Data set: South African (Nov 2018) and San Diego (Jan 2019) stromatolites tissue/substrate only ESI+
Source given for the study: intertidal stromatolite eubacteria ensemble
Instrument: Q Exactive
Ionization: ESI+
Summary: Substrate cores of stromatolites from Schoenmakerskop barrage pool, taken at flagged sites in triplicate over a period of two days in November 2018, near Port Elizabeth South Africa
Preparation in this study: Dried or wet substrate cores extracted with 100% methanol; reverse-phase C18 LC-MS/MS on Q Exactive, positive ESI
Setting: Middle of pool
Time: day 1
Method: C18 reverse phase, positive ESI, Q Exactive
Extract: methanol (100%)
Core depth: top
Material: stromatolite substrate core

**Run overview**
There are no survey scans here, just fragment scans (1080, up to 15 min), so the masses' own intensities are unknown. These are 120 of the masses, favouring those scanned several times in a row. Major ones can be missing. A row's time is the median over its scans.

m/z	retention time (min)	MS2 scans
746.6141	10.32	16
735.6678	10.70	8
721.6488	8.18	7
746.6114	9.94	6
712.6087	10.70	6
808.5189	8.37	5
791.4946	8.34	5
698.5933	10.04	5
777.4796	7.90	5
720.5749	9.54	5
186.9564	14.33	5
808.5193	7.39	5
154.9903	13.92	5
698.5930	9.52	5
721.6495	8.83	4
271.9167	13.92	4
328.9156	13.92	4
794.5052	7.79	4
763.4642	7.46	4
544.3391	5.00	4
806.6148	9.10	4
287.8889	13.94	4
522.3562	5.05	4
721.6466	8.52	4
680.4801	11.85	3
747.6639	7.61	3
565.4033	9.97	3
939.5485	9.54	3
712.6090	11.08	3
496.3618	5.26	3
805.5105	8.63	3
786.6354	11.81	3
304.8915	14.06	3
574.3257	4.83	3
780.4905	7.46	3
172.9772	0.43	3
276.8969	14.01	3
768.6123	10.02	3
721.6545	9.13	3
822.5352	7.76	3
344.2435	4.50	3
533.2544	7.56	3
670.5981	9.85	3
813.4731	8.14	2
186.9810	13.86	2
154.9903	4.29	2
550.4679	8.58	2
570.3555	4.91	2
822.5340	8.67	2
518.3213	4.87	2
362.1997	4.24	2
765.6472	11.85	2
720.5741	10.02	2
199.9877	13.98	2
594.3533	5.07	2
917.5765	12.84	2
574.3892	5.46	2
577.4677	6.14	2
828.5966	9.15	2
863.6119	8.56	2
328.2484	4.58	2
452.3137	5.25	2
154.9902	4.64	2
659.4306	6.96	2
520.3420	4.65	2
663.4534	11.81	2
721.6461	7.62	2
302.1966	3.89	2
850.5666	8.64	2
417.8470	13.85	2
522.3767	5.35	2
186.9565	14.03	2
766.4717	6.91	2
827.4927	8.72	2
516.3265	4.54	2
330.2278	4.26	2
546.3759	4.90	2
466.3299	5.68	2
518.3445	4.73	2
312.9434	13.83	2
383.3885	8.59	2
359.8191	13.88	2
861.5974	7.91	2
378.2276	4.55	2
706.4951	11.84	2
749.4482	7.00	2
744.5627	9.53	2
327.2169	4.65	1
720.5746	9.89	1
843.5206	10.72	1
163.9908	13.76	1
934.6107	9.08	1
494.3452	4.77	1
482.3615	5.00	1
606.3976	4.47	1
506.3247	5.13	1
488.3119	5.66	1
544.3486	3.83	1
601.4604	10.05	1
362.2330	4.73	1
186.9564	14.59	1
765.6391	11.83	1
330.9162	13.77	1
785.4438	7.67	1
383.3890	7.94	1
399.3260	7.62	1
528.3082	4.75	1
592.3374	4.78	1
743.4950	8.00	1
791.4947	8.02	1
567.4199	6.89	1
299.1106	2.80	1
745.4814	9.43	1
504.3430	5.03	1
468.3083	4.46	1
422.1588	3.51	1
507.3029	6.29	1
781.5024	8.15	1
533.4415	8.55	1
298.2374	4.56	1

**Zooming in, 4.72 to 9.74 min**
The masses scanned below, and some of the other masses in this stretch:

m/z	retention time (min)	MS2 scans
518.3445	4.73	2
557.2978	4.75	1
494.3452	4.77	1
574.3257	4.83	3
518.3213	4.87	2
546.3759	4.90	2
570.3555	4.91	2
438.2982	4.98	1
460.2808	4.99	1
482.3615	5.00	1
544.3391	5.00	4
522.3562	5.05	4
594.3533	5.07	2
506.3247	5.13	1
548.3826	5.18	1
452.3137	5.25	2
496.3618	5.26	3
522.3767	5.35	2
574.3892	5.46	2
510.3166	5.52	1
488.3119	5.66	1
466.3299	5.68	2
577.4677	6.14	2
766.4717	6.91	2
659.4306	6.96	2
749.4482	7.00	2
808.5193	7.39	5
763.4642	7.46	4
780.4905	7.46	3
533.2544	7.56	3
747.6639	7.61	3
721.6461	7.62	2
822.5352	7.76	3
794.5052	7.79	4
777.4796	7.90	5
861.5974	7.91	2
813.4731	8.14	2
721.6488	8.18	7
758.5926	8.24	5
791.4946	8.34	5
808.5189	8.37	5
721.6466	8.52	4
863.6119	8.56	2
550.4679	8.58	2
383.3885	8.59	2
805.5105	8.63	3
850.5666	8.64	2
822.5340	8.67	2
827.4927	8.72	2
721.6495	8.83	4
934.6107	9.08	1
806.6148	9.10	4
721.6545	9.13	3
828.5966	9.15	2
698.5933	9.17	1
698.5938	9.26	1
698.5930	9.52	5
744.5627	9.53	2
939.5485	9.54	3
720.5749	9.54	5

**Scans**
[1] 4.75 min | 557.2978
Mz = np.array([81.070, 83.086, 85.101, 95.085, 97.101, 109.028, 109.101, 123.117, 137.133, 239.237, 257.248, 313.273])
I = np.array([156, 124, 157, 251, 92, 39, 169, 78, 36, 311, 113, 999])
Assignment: Tentatively the lipid SQMG 16:0 (C25H48O11S, [M+H]+).
Peaks: 313.273 C19H37O3+; 257.248 C16H33O2+; 239.237 C16H31O+; 123.117 C9H15+; 109.101 C8H13+; 97.101 C7H13+; 95.085 C7H11+; 85.101 C6H13+; 83.086 C6H11+; 81.070 C6H9+

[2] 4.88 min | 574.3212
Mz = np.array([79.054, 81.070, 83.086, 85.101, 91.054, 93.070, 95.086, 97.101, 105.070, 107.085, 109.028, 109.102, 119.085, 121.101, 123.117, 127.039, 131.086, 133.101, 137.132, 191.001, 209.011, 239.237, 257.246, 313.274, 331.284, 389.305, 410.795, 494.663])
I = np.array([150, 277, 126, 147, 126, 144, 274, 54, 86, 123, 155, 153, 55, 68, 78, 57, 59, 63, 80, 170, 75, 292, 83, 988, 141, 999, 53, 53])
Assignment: Comes out with scan 1, and together they fit one molecule, C25H48O11S, as [M+H]+ there and [M+NH4]+ here. From this scan alone: Tentative formulas, best first: C28H48NO11+, score 0.55. If C28H48NO11+: fragments: 389.305 C25H41O3+, 331.284 C19H39O4+, 313.274 C19H37O3+, 257.246 C16H33O2+, 239.237 C16H31O+, 137.132 C10H17+, 133.101 C10H13+, 131.086 C10H11+, 127.039 C6H7O3+, 123.117 C9H15+, 121.101 C9H13+, 119.085 C9H11+, 109.102 C8H13+, 109.028 C6H5O2+, 107.085 C8H11+, 105.070 C8H9+, 97.101 C7H13+, 95.086 C7H11+, 93.070 C7H9+, 91.054 C7H7+, 85.101 C6H13+, 83.086 C6H11+, 81.070 C6H9+, 79.054 C6H7+.

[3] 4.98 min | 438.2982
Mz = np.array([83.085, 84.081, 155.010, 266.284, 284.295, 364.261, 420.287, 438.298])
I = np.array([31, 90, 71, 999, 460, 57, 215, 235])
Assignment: LPE O-16:1, C21H44NO6P, [M+H]+ (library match).
Peaks: 438.298 precursor; 420.287 C21H43NO5P+ loss of H2O; 364.261 C18H39NO4P+ loss of C3H6O2; 284.295 C18H38NO+; 266.284 C18H36N+; 155.010 C3H8O5P+; 84.081 C5H10N+; 83.085 C6H11+

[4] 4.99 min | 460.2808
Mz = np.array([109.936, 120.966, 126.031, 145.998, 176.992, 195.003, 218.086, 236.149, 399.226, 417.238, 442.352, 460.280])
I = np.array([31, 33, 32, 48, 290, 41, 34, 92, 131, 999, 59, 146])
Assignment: Appears at about the same time as scan 3, and the two masses fit one molecule, C21H44NO6P, as [M+H]+ there and [M+Na]+ here. Tentatively the lipid LPE O-16:1 (C21H44NO6P, [M+Na]+).
Peaks: 460.280 precursor; 417.238 C19H39NaO6P+ loss of C2H5N; 399.226 C19H37NaO5P+ loss of C2H7NO; 195.003 C3H9NaO6P+; 176.992 C3H7NaO5P+; 145.998 C2H6NNaO3P+

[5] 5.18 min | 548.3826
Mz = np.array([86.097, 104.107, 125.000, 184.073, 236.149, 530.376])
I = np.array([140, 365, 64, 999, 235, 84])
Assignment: Fragments with one fitting formula: 104.107 C5H14NO+, 86.097 C5H12N+.

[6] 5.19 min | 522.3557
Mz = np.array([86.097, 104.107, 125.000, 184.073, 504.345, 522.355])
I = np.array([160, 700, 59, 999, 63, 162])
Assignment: Lipid: LPC 18:1 (C26H52NO7P, [M+H]+).
Peaks: 522.355 precursor; 504.345 C26H51NO6P+ loss of H2O; 184.073 C5H15NO4P+; 125.000 C2H6O4P+; 104.107 C5H14NO+; 86.097 C5H12N+

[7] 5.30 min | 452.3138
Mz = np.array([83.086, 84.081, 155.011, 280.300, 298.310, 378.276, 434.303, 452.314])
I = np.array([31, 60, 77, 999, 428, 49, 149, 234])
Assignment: Tentatively the lipid LPE O-17:1 (C22H46NO6P, [M+H]+).
Peaks: 452.314 precursor; 434.303 C22H45NO5P+ loss of H2O; 378.276 C19H41NO4P+ loss of C3H6O2; 298.310 C19H40NO+; 280.300 C19H38N+; 155.011 C3H8O5P+; 84.081 C5H10N+

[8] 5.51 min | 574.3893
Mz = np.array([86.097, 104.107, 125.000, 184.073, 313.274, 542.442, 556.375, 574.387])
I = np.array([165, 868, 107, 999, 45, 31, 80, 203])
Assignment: Lipid: LPC 22:3 (C30H56NO7P, [M+H]+). Double-bond position and branching are not determined.
Peaks: 574.387 precursor; 556.375 C30H55NO6P+ loss of H2O; 313.274 C19H37O3+; 184.073 C5H15NO4P+; 125.000 C2H6O4P+; 104.107 C5H14NO+; 86.097 C5H12N+

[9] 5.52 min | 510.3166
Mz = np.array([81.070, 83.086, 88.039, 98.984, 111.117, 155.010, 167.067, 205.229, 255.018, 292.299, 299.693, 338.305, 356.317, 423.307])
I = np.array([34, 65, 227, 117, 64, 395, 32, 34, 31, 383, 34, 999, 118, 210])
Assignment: [M+H]+ of C24H48NO8P; a weak lead is CCCCCCCCC=CCCCCCCCCNC(COP(=O)(O)OCC(O)CO)C(=O)O or something close to it. Class: Glycerophospholipids.
Peaks: 356.317 C21H42NO3+; 338.305 C21H40NO2+; 292.299 C20H38N+; 155.010 C3H8O5P+; 111.117 C8H15+; 98.984 H4O4P+; 88.039 C3H6NO2+; 83.086 C6H11+

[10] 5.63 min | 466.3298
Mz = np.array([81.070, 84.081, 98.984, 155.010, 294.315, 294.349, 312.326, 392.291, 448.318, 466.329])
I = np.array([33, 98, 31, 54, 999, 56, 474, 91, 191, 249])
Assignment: C23H49NO6P+; most likely C23H48NO6P as [M+H]+. No structure assigned. Class: Glycerophospholipids.
Peaks: 466.329 precursor; 448.318 C23H47NO5P+ loss of H2O; 392.291 C20H43NO4P+ loss of C3H6O2; 312.326 C20H42NO+; 294.315 C20H40N+; 155.010 C3H8O5P+; 84.081 C5H10N+

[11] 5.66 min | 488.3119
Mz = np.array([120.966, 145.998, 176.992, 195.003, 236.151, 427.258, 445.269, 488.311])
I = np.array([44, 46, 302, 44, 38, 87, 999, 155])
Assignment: Appears at about the same time as scan 10, and together they fit one molecule, C23H48NO6P, as [M+H]+ there and [M+Na]+ here. Probably LPE O-18:1, C23H48NO6P, as [M+Na]+.
Peaks: 488.311 precursor; 445.269 C21H43NaO6P+ loss of C2H5N; 427.258 C21H41NaO5P+ loss of C2H7NO; 195.003 C3H9NaO6P+; 176.992 C3H7NaO5P+; 145.998 C2H6NNaO3P+

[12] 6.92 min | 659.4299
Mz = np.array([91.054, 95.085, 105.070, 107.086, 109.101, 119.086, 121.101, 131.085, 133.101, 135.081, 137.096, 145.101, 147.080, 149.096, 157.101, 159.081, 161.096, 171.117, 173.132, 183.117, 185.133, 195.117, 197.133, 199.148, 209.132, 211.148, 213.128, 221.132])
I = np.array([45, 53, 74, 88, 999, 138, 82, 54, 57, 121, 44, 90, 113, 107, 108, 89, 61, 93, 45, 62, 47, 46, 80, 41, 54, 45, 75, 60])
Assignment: Putatively Fucoxanthin (C42H58O6, [M+H]+): CC(=O)OC1CC(C)(C)C(=C=CC(C)=CC=CC(C)=CC=CC=C(C)C=CC=C(C)C(=O)CC23OC2(C)CC(O)CC3(C)C)C(C)(O)C1 Isomers are not excluded. Belongs to Prenol lipids.
Peaks: 221.132 C17H17+; 213.128 C15H17O+; 211.148 C16H19+; 209.132 C16H17+; 199.148 C15H19+; 197.133 C15H17+; 195.117 C15H15+; 185.133 C14H17+; 183.117 C14H15+; 173.132 C13H17+; 171.117 C13H15+; 161.096 C11H13O+; 159.081 C11H11O+; 157.101 C12H13+; 149.096 C10H13O+; 147.080 C10H11O+; 145.101 C11H13+; 137.096 C9H13O+; 135.081 C9H11O+; 133.101 C10H13+; 131.085 C10H11+; 121.101 C9H13+; 119.086 C9H11+; 109.101 C8H13+; 107.086 C8H11+; 105.070 C8H9+; 95.085 C7H11+

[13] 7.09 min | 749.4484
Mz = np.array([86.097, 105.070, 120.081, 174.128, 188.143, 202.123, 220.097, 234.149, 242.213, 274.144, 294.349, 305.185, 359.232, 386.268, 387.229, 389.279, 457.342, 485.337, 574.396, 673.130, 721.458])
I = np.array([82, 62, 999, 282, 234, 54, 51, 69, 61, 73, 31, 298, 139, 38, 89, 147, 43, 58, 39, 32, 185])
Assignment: C42H61N4O8+; most likely C42H60N4O8 as [M+H]+. No structure assigned. Class: Peptidomimetics.
Peaks: 485.337 C29H45N2O4+; 457.342 C28H45N2O3+; 389.279 C23H37N2O3+; 387.229 C22H31N2O4+; 359.232 C21H31N2O3+; 305.185 C17H25N2O3+; 274.144 C16H20NO3+; 234.149 C14H20NO2+; 220.097 C12H14NO3+; 202.123 C13H16NO+; 188.143 C13H18N+; 174.128 C12H16N+; 120.081 C8H10N+; 105.070 C8H9+; 86.097 C5H12N+

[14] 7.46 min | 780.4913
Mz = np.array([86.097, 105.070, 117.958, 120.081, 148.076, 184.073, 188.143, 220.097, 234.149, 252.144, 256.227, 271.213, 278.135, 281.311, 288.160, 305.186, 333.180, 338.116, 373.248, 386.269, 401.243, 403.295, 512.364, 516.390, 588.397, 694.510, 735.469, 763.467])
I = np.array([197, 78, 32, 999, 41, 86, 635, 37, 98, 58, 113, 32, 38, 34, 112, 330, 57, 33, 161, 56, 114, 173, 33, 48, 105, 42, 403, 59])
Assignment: C43H66N5O8+; most likely C43H62N4O8 as [M+NH4]+. No structure assigned. Class: Peptidomimetics.
Peaks: 763.467 C43H63N4O8+ loss of NH3; 735.469 C42H63N4O7+ loss of CH3NO; 403.295 C24H39N2O3+; 401.243 C23H33N2O4+; 386.269 C24H36NO3+; 373.248 C22H33N2O3+; 333.180 C18H25N2O4+; 305.186 C17H25N2O3+; 288.160 C17H22NO3+; 256.227 C15H30NO2+; 252.144 C10H22NO6+; 234.149 C14H20NO2+; 188.143 C13H18N+; 148.076 C9H10NO+; 120.081 C8H10N+; 105.070 C8H9+; 86.097 C5H12N+

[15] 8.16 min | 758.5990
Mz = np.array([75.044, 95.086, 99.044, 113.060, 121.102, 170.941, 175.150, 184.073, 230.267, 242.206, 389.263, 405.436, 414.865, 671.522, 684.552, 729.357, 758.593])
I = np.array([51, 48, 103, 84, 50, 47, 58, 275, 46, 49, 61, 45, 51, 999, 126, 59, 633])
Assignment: Fragments with one fitting formula: 121.102 C9H13+, 113.060 C6H9O2+, 99.044 C5H7O2+, 75.044 C3H7O2+.

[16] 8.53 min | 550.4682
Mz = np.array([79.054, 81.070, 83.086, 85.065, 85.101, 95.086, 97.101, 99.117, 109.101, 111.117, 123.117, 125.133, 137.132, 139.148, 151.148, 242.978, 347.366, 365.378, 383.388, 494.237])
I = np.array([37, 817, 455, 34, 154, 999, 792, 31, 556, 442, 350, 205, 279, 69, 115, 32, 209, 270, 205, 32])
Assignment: C30H64NO7+; most likely C30H60O7 as [M+NH4]+. No structure assigned.
Peaks: 383.388 C25H51O2+; 151.148 C11H19+; 139.148 C10H19+; 137.132 C10H17+; 125.133 C9H17+; 123.117 C9H15+; 111.117 C8H15+; 109.101 C8H13+; 97.101 C7H13+; 95.086 C7H11+; 85.101 C6H13+; 83.086 C6H11+; 81.070 C6H9+

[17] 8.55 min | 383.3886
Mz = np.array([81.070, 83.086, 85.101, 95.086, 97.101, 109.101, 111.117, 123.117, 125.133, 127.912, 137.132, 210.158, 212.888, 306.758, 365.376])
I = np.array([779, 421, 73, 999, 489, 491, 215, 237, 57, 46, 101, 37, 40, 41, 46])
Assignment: Ion formula C25H51O2+; adduct and structure open.
Peaks: 365.376 C25H49O+ loss of H2O; 137.132 C10H17+; 125.133 C9H17+; 123.117 C9H15+; 111.117 C8H15+; 109.101 C8H13+; 97.101 C7H13+; 95.086 C7H11+; 85.101 C6H13+; 83.086 C6H11+; 81.070 C6H9+

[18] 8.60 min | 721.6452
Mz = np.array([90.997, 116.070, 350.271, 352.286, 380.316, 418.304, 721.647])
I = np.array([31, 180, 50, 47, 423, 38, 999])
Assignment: Precursor ion composition C44H85N2O5+; no structure assigned.
Peaks: 721.647 precursor; 380.316 C23H42NO3+; 352.286 C21H38NO3+; 350.271 C24H34N2+•; 116.070 C5H10NO2+

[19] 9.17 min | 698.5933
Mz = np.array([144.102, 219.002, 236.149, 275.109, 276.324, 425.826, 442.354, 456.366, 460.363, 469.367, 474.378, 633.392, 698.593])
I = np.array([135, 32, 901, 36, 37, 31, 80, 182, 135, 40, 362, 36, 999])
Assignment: Fragments are those of a DGTS or DGTA betaine lipid. Mass fits DGTS 31:0, C41H79NO7, as [M+H]+. Only the total of carbons and double bonds is known.
Peaks: 698.593 precursor; 474.378 C26H52NO6+; 460.363 C25H50NO6+; 456.366 C26H50NO5+; 442.354 C25H48NO5+; 236.149 C10H22NO5+; 144.102 C7H14NO2+

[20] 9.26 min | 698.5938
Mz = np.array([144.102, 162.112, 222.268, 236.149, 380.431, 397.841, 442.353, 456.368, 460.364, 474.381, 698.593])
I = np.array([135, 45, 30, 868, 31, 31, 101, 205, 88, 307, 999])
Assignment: Lipid: DGTS 31:0 (C41H79NO7, [M+H]+). Sum composition; the individual chains are not resolved.
Peaks: 698.593 precursor; 460.364 C25H50NO6+; 456.368 C26H50NO5+; 442.353 C25H48NO5+; 236.149 C10H22NO5+; 162.112 C7H16NO3+; 144.102 C7H14NO2+

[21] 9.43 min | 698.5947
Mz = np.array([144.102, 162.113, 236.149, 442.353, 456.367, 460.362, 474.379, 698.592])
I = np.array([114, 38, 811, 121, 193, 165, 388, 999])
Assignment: [M+H]+ of DGTS 31:0, C41H79NO7 (rule-based lipid annotation).
Peaks: 698.592 precursor; 474.379 C26H52NO6+; 460.362 C25H50NO6+; 456.367 C26H50NO5+; 442.353 C25H48NO5+; 236.149 C10H22NO5+; 162.113 C7H16NO3+; 144.102 C7H14NO2+

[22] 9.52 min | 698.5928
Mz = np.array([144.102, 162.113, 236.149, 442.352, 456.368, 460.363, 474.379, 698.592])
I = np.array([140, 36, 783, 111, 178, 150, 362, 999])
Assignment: [M+H]+ of DGTS 31:0, C41H79NO7 (rule-based lipid annotation). Sum composition; the individual chains are not resolved.
Peaks: 698.592 precursor; 474.379 C26H52NO6+; 460.363 C25H50NO6+; 456.368 C26H50NO5+; 442.352 C25H48NO5+; 236.149 C10H22NO5+; 162.113 C7H16NO3+; 144.102 C7H14NO2+

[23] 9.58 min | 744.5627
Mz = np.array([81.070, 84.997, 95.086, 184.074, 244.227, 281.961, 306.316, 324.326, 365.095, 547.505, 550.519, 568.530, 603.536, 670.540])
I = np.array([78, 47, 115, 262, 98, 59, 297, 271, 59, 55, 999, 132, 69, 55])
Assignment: Ion formula C41H78NO10+; adduct and structure open. Class: Sphingolipids.
Peaks: 603.536 C39H71O4+; 568.530 C35H70NO4+; 550.519 C35H68NO3+; 324.326 C21H42NO+; 306.316 C21H40N+; 244.227 C14H30NO2+; 95.086 C7H11+; 81.070 C6H9+

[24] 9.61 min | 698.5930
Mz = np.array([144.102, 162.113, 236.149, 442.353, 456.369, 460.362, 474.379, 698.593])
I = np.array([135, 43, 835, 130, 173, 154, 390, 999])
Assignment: DGTS 31:0, C41H79NO7, [M+H]+; DGTS or DGTA betaine lipid by its class-specific fragments.
Peaks: 698.593 precursor; 474.379 C26H52NO6+; 460.362 C25H50NO6+; 456.369 C26H50NO5+; 442.353 C25H48NO5+; 236.149 C10H22NO5+; 162.113 C7H16NO3+; 144.102 C7H14NO2+

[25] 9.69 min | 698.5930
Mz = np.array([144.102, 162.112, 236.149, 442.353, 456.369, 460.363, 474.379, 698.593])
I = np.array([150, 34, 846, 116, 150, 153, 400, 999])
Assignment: DGTS 31:0, C41H79NO7, [M+H]+; DGTS or DGTA betaine lipid by its class-specific fragments. Sum composition; the individual chains are not resolved.
Peaks: 698.593 precursor; 474.379 C26H52NO6+; 460.363 C25H50NO6+; 456.369 C26H50NO5+; 442.353 C25H48NO5+; 236.149 C10H22NO5+; 162.112 C7H16NO3+; 144.102 C7H14NO2+

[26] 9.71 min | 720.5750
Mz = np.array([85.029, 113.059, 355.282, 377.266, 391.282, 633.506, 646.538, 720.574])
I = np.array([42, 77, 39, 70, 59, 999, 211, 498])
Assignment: This mass peaks at the same time as that of scan 21, and the two masses fit one molecule, C41H79NO7, as [M+H]+ there and [M+Na]+ here. That would make the ion C41H79NNaO7+.
Peaks: 720.574 precursor; 391.282 C22H40NaO4+; 377.266 C21H38NaO4+; 113.059 C6H9O2+; 85.029 C4H5O2+

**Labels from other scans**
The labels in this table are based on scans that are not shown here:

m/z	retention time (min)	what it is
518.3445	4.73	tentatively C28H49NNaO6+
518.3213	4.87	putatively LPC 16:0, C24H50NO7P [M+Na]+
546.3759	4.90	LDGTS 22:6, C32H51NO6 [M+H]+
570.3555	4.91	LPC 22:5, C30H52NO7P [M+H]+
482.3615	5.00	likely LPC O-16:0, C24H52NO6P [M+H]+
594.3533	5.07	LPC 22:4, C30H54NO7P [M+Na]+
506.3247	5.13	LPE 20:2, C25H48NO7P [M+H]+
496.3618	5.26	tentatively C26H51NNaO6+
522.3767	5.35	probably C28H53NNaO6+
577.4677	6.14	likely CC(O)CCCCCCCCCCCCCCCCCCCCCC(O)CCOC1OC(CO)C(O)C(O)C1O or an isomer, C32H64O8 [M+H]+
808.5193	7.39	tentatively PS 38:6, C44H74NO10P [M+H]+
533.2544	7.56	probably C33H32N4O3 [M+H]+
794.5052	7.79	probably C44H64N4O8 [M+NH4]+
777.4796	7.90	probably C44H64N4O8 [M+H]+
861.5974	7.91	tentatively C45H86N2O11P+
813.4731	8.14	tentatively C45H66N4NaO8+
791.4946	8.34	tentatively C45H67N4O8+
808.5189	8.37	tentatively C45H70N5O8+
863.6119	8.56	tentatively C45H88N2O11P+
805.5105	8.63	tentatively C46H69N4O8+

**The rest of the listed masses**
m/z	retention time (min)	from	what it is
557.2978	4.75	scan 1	tentatively SQMG 16:0, C25H48O11S [M+H]+
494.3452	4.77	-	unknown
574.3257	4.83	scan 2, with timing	probably [M+NH4]+ of the molecule that gives 557.2978 (tentatively SQMG 16:0)
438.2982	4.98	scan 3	putatively LPE O-16:1, C21H44NO6P [M+H]+
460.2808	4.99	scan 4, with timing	probably [M+Na]+ of the molecule that gives 438.2982 (putatively LPE O-16:1)
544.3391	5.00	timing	probably [M+Na]+ of the molecule that gives 522.3562 (LPC 18:1)
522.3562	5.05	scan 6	LPC 18:1, C26H52NO7P [M+H]+
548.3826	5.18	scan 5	unknown
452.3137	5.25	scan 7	tentatively LPE O-17:1, C22H46NO6P [M+H]+
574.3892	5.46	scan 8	LPC 22:3, C30H56NO7P [M+H]+
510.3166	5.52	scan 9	tentatively CCCCCCCCC=CCCCCCCCCNC(COP(=O)(O)OCC(O)CO)C(=O)O or an isomer, C24H48NO8P [M+H]+
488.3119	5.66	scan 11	likely LPE O-18:1, C23H48NO6P [M+Na]+
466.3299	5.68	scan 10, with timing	probably [M+H]+ of the molecule that gives 488.3119 (likely LPE O-18:1)
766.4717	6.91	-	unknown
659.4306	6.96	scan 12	putatively Fucoxanthin, C42H58O6 [M+H]+
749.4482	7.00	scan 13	probably C42H60N4O8 [M+H]+
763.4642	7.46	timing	probably [M+H]+ of the molecule that gives 780.4905 (C43H62N4O8)
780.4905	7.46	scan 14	probably C43H62N4O8 [M+NH4]+
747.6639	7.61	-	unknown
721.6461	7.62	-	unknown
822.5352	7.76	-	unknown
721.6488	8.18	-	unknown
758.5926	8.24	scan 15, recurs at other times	unknown (perhaps background, or a peak's tail)
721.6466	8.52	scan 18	C44H85N2O5+
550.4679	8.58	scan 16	probably C30H60O7 [M+NH4]+
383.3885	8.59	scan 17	C25H51O2+
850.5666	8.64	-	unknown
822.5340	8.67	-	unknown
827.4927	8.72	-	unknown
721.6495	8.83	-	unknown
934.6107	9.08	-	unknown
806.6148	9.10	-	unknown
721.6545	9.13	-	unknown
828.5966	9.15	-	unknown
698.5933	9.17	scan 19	DGTS 31:0, C41H79NO7 [M+H]+
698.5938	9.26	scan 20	DGTS 31:0, C41H79NO7 [M+H]+
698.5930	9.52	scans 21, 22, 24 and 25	DGTS 31:0, C41H79NO7 [M+H]+
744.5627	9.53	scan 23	C41H78NO10+
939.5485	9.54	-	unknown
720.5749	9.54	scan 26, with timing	probably [M+Na]+ of the molecule that gives 698.5930 (DGTS 31:0)

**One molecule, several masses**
- At 4.75 min, 2 masses probably come from one molecule, tentatively SQMG 16:0 (C25H48O11S): 557.2978 [M+H]+ and 574.3257 [M+NH4]+.
- At 4.98 min, 2 masses probably come from one molecule, putatively LPE O-16:1 (C21H44NO6P): 438.2982 [M+H]+ and 460.2808 [M+Na]+.
- At 5.05 min, 2 masses probably come from one molecule, LPC 18:1 (C26H52NO7P): 522.3562 [M+H]+ and 544.3391 [M+Na]+.
- At 5.66 min, 2 masses probably come from one molecule, likely LPE O-18:1 (C23H48NO6P): 488.3119 [M+Na]+ and 466.3299 [M+H]+.
- At 7.46 min, 2 masses probably come from one molecule, C43H62N4O8: 780.4905 [M+NH4]+ and 763.4642 [M+H]+.
- At 9.52 min, 2 masses probably come from one molecule, DGTS 31:0 (C41H79NO7): 698.5930 [M+H]+ and 720.5749 [M+Na]+.